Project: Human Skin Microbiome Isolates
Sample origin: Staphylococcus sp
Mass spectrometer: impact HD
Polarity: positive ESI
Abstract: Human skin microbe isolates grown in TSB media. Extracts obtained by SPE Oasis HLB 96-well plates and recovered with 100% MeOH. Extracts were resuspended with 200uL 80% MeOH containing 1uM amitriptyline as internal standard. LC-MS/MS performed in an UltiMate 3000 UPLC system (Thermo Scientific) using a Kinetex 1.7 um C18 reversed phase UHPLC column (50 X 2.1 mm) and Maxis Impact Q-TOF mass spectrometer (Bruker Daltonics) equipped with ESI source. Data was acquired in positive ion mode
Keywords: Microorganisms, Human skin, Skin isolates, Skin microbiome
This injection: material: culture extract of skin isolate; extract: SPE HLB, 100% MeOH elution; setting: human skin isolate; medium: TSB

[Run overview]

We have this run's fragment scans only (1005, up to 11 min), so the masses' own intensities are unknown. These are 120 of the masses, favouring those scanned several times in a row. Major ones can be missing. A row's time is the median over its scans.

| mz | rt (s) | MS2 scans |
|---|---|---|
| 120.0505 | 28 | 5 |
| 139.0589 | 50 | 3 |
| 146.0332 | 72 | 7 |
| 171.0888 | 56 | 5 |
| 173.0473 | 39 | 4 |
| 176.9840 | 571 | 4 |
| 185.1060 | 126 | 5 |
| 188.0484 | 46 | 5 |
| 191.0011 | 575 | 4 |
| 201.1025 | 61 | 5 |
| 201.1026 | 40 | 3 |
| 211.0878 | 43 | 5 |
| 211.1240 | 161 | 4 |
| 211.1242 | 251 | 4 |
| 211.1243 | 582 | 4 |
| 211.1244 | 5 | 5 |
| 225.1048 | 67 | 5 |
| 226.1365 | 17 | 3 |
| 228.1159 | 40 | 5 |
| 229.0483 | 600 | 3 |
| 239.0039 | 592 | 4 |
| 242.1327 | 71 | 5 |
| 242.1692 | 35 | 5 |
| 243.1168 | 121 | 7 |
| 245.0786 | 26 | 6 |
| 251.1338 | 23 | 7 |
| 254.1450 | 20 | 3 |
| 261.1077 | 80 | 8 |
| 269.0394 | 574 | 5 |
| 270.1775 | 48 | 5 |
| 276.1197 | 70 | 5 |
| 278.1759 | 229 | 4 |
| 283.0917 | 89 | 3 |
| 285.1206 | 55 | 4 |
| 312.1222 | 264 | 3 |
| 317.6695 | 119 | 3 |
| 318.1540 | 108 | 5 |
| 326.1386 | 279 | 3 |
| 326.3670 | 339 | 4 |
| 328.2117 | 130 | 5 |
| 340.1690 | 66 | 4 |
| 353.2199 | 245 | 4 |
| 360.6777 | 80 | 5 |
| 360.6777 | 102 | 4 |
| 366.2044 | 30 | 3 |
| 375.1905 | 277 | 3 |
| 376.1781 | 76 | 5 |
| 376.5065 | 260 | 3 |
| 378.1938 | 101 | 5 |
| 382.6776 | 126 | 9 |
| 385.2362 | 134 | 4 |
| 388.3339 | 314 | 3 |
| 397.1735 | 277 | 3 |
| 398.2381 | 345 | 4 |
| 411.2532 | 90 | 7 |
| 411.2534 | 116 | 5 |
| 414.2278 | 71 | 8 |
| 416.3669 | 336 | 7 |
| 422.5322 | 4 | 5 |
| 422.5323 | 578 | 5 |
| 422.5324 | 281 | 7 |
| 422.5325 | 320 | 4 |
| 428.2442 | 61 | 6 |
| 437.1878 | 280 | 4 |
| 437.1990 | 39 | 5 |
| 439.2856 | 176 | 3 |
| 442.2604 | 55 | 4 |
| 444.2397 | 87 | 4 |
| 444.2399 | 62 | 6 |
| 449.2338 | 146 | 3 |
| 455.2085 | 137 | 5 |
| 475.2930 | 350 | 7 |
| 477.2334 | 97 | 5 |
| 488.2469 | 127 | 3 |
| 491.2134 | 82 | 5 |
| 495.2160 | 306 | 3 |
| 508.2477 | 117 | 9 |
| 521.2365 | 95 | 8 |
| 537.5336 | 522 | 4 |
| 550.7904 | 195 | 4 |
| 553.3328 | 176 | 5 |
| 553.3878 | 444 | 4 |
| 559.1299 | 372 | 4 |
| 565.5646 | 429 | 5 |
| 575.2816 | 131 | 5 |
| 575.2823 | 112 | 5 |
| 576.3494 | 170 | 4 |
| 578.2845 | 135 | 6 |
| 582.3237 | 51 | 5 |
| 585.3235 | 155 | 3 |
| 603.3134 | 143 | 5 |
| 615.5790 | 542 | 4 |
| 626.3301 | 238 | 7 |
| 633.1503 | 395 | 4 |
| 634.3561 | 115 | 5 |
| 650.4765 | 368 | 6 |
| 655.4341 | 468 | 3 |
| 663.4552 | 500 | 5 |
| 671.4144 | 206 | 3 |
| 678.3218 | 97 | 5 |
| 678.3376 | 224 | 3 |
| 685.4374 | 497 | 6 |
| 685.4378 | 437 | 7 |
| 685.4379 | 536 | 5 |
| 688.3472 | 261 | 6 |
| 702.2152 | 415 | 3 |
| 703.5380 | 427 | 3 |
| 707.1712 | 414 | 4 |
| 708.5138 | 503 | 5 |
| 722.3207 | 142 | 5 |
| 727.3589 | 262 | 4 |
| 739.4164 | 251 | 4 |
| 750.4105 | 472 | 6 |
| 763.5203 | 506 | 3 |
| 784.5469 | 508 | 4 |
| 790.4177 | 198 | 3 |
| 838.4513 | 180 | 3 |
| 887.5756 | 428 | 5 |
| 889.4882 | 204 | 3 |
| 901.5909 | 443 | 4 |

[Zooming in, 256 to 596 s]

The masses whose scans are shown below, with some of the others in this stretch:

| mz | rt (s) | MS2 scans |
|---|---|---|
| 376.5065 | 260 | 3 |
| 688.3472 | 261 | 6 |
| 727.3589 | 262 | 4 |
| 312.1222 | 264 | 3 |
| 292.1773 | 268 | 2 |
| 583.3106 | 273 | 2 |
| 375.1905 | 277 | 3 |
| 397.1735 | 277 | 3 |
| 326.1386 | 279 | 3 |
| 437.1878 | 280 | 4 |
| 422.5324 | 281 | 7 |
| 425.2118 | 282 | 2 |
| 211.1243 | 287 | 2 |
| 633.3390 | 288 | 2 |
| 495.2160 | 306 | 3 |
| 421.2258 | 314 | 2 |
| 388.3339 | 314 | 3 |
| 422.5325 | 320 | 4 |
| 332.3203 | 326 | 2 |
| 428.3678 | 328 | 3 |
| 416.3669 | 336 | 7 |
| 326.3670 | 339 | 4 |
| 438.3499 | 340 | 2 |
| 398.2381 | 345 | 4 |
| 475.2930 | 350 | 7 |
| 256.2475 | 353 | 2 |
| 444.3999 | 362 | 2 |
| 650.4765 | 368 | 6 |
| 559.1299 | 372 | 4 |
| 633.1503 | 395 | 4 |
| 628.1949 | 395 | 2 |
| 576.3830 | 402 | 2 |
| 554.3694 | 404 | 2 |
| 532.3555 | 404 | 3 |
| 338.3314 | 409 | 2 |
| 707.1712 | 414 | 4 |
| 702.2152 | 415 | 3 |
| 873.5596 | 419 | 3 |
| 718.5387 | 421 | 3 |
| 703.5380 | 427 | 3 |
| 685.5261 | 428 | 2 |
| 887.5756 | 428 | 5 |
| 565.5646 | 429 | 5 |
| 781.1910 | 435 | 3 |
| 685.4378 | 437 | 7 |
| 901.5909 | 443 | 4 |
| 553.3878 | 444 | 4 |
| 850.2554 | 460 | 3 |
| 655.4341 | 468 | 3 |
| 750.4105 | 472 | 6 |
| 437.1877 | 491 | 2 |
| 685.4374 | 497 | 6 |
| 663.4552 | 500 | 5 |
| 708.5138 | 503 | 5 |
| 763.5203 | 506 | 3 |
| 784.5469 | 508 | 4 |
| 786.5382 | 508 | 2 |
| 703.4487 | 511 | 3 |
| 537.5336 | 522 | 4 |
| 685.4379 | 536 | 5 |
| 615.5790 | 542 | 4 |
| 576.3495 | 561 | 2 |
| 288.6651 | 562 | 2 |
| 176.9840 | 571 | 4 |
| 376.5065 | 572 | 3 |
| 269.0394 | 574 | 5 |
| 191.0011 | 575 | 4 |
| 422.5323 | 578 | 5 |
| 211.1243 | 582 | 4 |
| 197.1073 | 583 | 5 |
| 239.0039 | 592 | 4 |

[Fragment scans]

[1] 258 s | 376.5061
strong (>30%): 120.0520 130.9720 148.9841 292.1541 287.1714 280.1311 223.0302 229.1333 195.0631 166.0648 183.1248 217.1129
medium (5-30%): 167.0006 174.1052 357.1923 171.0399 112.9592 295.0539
Likely inorganic or metal-containing ion. This scan alone may not settle the call.

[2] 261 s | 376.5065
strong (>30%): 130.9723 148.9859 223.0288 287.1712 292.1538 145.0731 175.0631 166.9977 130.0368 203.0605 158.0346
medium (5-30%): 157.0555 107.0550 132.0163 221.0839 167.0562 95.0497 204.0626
Likely inorganic or metal-containing ion. This scan alone may not settle the call.

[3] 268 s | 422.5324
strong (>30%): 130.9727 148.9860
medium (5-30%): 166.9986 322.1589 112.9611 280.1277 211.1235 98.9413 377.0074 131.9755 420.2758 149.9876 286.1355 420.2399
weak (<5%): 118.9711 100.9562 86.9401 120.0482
Likely inorganic or metal-containing ion.

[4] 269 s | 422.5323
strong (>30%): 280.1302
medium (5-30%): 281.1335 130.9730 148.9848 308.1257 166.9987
Likely inorganic or metal-containing ion. This scan alone may not settle the call.

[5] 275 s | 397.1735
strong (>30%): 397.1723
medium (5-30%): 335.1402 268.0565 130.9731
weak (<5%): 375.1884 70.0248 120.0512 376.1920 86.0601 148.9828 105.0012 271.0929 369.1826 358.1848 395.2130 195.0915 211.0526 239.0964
Best ion formula, uncertain: C20H26N2NaO5+. This scan alone may not settle the call.

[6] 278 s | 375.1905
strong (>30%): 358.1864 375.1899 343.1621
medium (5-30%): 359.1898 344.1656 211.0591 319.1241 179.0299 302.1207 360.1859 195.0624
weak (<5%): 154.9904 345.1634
Best ion formula, uncertain: C20H27N2O5+. Another ion of the same compound would help confirm this.

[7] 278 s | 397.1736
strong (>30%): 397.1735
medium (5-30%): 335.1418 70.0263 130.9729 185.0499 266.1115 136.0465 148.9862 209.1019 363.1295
Best ion formula, uncertain: C20H26N2NaO5+. This scan alone may not settle the call.

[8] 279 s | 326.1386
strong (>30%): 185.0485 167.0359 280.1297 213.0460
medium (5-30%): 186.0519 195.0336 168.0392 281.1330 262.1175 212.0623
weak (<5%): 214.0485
Ion C19H20NO4+, likely [M+H]+ of C19H19NO4; structure open.

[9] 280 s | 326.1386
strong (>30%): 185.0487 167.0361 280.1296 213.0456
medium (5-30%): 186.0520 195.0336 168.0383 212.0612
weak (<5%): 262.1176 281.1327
Ion C19H20NO4+, likely [M+H]+ of C19H19NO4; structure open.

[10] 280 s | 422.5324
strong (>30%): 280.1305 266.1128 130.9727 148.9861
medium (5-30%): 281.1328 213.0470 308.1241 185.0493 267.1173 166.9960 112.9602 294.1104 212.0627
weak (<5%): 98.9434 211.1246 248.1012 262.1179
Likely inorganic or metal-containing ion. This scan alone may not settle the call.

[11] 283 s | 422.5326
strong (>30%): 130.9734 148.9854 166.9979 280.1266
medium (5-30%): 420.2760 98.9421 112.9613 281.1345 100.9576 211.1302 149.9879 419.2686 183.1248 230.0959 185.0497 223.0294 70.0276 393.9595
Likely inorganic or metal-containing ion. This scan alone may not settle the call.

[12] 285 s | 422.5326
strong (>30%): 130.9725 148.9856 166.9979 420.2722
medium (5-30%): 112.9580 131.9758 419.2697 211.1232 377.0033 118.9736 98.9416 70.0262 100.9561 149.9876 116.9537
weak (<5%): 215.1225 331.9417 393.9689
Likely inorganic or metal-containing ion.

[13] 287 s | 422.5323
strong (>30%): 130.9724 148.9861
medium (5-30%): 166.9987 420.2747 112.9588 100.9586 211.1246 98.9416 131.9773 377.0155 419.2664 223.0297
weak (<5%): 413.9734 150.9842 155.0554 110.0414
Likely inorganic or metal-containing ion.

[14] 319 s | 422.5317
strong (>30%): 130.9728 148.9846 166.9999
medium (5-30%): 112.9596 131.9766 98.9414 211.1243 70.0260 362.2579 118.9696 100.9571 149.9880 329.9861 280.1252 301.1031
Likely inorganic or metal-containing ion.

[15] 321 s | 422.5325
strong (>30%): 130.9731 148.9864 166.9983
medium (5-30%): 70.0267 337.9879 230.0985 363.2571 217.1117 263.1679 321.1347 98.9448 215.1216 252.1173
Likely inorganic or metal-containing ion. This scan alone may not settle the call.

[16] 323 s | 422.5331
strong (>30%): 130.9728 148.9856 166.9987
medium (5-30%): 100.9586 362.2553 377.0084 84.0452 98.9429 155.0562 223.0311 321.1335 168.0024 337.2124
Likely inorganic or metal-containing ion.

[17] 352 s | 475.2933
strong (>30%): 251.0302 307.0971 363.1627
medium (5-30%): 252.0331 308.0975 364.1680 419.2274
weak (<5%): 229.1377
Best ion formula, uncertain: C26H35N8O+. Another ion of the same compound would help confirm this. Some main peaks are unassigned, so the spectrum may be mixed.

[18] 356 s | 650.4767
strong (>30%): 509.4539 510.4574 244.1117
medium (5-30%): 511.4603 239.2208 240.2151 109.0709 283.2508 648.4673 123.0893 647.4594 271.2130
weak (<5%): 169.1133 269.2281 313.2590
[M+H]+ of PE 29:0, C34H68NO8P (rule-based lipid annotation).

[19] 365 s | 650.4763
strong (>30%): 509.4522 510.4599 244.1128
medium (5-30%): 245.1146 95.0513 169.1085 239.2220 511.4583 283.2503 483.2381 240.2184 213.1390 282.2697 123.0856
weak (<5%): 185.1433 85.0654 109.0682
Composition C34H69NO8P+; not identified further.

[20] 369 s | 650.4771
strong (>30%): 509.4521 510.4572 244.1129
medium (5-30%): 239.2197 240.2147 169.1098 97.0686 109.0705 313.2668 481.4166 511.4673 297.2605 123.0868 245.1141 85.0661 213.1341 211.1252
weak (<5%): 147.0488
Composition C34H69NO8P+; not identified further.

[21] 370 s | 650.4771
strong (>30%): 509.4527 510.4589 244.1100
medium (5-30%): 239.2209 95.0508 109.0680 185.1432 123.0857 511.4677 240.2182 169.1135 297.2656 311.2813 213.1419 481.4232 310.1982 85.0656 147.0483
Composition C34H69NO8P+; not identified further.

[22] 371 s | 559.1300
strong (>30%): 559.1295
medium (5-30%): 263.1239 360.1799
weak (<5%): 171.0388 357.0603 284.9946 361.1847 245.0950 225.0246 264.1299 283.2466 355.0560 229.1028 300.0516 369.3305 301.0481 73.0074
Best ion formula, uncertain: C26H25ClN6NaO3S+. This scan alone may not settle the call.
Structure candidates for C26H25ClN6O3S [M+Na]+, most likely first: N#CCCN(C1CCCC1)S(=O)(=O)c1ccc(Nc2ncc3c(n2)-c2ccc(Cl)cc2NC(=O)C3)cc1 8%; [C-]#[N+]CCN(C1CCCC1)S(=O)(=O)c1ccc(Nc2ncc3c(n2)-c2ccc(Cl)cc2NC(=O)C3)cc1 3%; not listed 89%
Peak formulas, by exact mass: 225.0246 C10H10ClN2S+; 559.1295 C26H25ClN6NaO3S+ (precursor)

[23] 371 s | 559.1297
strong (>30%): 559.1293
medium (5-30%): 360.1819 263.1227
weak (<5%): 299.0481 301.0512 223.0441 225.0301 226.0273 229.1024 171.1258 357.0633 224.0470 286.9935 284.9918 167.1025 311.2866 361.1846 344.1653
Best ion formula, uncertain: C26H25ClN6NaO3S+. This scan alone may not settle the call.
Structure candidates for C26H25ClN6O3S [M+Na]+, most likely first: N#CCCN(C1CCCC1)S(=O)(=O)c1ccc(Nc2ncc3c(n2)-c2ccc(Cl)cc2NC(=O)C3)cc1 8%; [C-]#[N+]CCN(C1CCCC1)S(=O)(=O)c1ccc(Nc2ncc3c(n2)-c2ccc(Cl)cc2NC(=O)C3)cc1 3%; not listed 89%
Peak formulas, by exact mass: 344.1653 C23H22NO2+; 360.1819 C21H22N5O+; 559.1293 C26H25ClN6NaO3S+ (precursor)

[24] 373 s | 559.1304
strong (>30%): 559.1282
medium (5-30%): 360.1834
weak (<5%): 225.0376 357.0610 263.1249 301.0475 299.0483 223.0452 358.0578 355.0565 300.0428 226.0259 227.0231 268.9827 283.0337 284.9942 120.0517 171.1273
Best ion formula, uncertain: C26H25ClN6NaO3S+. This scan alone may not settle the call.
Structure candidates for C26H25ClN6O3S [M+Na]+, most likely first: N#CCCN(C1CCCC1)S(=O)(=O)c1ccc(Nc2ncc3c(n2)-c2ccc(Cl)cc2NC(=O)C3)cc1 8%; [C-]#[N+]CCN(C1CCCC1)S(=O)(=O)c1ccc(Nc2ncc3c(n2)-c2ccc(Cl)cc2NC(=O)C3)cc1 3%; not listed 89%
Peak formulas, by exact mass: 360.1834 C23H24N2O2+•; 559.1282 C26H25ClN6NaO3S+ (precursor)

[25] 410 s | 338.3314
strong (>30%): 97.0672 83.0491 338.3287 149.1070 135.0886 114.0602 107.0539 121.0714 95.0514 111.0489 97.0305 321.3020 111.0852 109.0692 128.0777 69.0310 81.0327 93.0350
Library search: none. No formula scored well. Fragments with one fitting formula: 83.0491 C5H7O+.

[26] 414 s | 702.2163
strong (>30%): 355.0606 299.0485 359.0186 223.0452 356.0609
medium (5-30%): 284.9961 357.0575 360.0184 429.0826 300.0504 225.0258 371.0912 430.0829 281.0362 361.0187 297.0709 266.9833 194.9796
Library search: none. Ranked ion formulas (unconfirmed): C35H40BrF3N3O4+, score 0.83. The first would be C35H39BrF3N3O4 as [M+H]+. If C35H40BrF3N3O4+: fragment formulas: 429.0826 C18H23BrFN2O4+, 194.9796 C9H8Br+.

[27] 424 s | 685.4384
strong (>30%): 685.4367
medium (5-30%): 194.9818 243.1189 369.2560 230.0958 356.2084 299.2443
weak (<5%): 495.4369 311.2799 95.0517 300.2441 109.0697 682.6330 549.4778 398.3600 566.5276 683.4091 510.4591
Best ion formula, uncertain: C37H67O7P2+. This scan alone may not settle the call.

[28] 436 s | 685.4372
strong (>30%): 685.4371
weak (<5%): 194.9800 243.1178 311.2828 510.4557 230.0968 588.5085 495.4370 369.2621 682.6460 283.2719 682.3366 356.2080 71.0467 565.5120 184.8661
Best ion formula, uncertain: C37H67O7P2+. This scan alone may not settle the call.

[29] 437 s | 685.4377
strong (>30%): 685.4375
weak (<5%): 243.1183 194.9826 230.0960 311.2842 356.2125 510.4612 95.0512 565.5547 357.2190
Best ion formula, uncertain: C37H67O7P2+. This scan alone may not settle the call.

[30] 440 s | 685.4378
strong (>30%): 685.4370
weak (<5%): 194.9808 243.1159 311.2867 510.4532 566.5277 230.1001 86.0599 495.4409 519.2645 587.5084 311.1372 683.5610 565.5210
Best ion formula, uncertain: C37H67O7P2+. This scan alone may not settle the call.
Peak formulas, by exact mass: 194.9808 CH9O7P2+; 243.1159 C19H15+; 495.4409 C31H59O4+; 519.2645 C25H45O7P2+; 685.4370 C37H67O7P2+ (precursor)

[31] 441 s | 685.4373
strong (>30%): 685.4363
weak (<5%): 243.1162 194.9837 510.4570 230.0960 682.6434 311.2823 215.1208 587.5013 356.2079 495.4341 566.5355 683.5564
Best ion formula, uncertain: C37H67O7P2+. This scan alone may not settle the call.

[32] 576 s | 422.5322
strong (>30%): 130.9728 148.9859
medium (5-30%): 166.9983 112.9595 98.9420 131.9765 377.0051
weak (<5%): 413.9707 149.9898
Likely inorganic or metal-containing ion.

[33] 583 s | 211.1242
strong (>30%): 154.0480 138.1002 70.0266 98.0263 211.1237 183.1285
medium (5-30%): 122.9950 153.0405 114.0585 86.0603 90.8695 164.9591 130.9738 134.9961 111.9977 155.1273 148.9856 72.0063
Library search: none. No formula scored well. Mass differences fit CO to 183.1285.

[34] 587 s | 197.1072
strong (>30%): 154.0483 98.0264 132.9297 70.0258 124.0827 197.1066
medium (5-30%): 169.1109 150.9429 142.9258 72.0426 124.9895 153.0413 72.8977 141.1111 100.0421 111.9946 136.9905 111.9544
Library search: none. No formula scored well. Mass differences fit CO to 169.1109.

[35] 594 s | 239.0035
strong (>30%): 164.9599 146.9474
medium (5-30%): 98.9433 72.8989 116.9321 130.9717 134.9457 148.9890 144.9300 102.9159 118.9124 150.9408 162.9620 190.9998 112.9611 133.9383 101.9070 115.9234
Likely inorganic or metal-containing ion.

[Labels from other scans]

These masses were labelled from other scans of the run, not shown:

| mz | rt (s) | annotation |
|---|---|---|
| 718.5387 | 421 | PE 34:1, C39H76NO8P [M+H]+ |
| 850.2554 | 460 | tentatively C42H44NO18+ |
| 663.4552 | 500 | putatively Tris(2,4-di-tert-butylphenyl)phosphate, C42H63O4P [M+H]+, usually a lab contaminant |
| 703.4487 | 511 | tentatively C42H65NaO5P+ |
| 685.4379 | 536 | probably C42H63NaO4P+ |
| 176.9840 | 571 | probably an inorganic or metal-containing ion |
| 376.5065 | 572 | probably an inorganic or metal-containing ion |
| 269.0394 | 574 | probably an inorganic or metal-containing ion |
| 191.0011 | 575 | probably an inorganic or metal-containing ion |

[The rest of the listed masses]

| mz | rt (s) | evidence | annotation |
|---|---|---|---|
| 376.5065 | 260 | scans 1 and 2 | probably an inorganic or metal-containing ion |
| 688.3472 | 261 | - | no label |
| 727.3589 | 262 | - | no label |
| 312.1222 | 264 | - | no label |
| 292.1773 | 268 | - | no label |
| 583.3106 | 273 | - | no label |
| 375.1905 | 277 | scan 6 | tentatively C20H27N2O5+ |
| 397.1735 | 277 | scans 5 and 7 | tentatively C20H26N2NaO5+ |
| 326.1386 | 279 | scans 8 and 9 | probably C19H19NO4 [M+H]+ |
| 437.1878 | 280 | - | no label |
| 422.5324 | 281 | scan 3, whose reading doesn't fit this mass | no label |
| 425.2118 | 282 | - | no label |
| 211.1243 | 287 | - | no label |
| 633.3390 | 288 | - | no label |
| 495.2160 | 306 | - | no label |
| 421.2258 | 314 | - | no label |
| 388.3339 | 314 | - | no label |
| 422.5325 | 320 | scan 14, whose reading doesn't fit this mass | no label |
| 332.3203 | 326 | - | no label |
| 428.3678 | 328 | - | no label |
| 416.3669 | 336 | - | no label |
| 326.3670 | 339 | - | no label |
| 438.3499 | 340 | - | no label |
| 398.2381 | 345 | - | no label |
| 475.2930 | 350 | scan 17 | tentatively C26H35N8O+ (the spectrum may be mixed) |
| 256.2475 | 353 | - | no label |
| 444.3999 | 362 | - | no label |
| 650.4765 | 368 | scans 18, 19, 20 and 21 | PE 29:0, C34H68NO8P [M+H]+ |
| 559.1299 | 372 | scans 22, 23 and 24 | tentatively C26H25ClN6NaO3S+ |
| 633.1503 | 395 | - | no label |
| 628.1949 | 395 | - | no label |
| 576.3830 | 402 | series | likely a PEG-type polymer or detergent, one of a series with steps of C2H4O |
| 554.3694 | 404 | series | likely a PEG-type polymer or detergent, one of a series with steps of C2H4O |
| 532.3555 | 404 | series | likely a PEG-type polymer or detergent, one of a series with steps of C2H4O |
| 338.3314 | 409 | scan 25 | no label |
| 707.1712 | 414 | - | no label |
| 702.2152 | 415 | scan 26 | no label |
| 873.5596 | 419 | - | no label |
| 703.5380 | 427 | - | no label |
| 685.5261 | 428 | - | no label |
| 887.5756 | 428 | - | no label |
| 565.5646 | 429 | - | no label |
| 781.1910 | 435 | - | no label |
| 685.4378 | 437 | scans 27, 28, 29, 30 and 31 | tentatively C37H67O7P2+ |
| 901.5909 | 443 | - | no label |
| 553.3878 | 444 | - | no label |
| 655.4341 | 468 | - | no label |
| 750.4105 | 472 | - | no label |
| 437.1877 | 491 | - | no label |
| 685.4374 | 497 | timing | probably [M+Na]+ of the molecule that gives 663.4552 (putatively Tris(2,4-di-tert-butylphenyl)phosphate), usually a lab contaminant |
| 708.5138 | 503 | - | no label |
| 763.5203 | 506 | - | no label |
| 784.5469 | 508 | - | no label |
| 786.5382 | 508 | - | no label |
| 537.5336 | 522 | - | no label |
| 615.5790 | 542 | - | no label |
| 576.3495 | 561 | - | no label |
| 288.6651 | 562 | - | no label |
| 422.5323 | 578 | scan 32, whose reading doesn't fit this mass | no label |
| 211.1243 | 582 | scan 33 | no label |
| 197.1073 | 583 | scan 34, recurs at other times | no label (perhaps background, or a peak's tail) |
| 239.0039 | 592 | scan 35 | probably an inorganic or metal-containing ion |

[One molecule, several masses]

- At 500 s, 2 masses probably come from one molecule, putatively Tris(2,4-di-tert-butylphenyl)phosphate (C42H63O4P), usually a lab contaminant: 663.4552 [M+H]+ and 685.4374 [M+Na]+.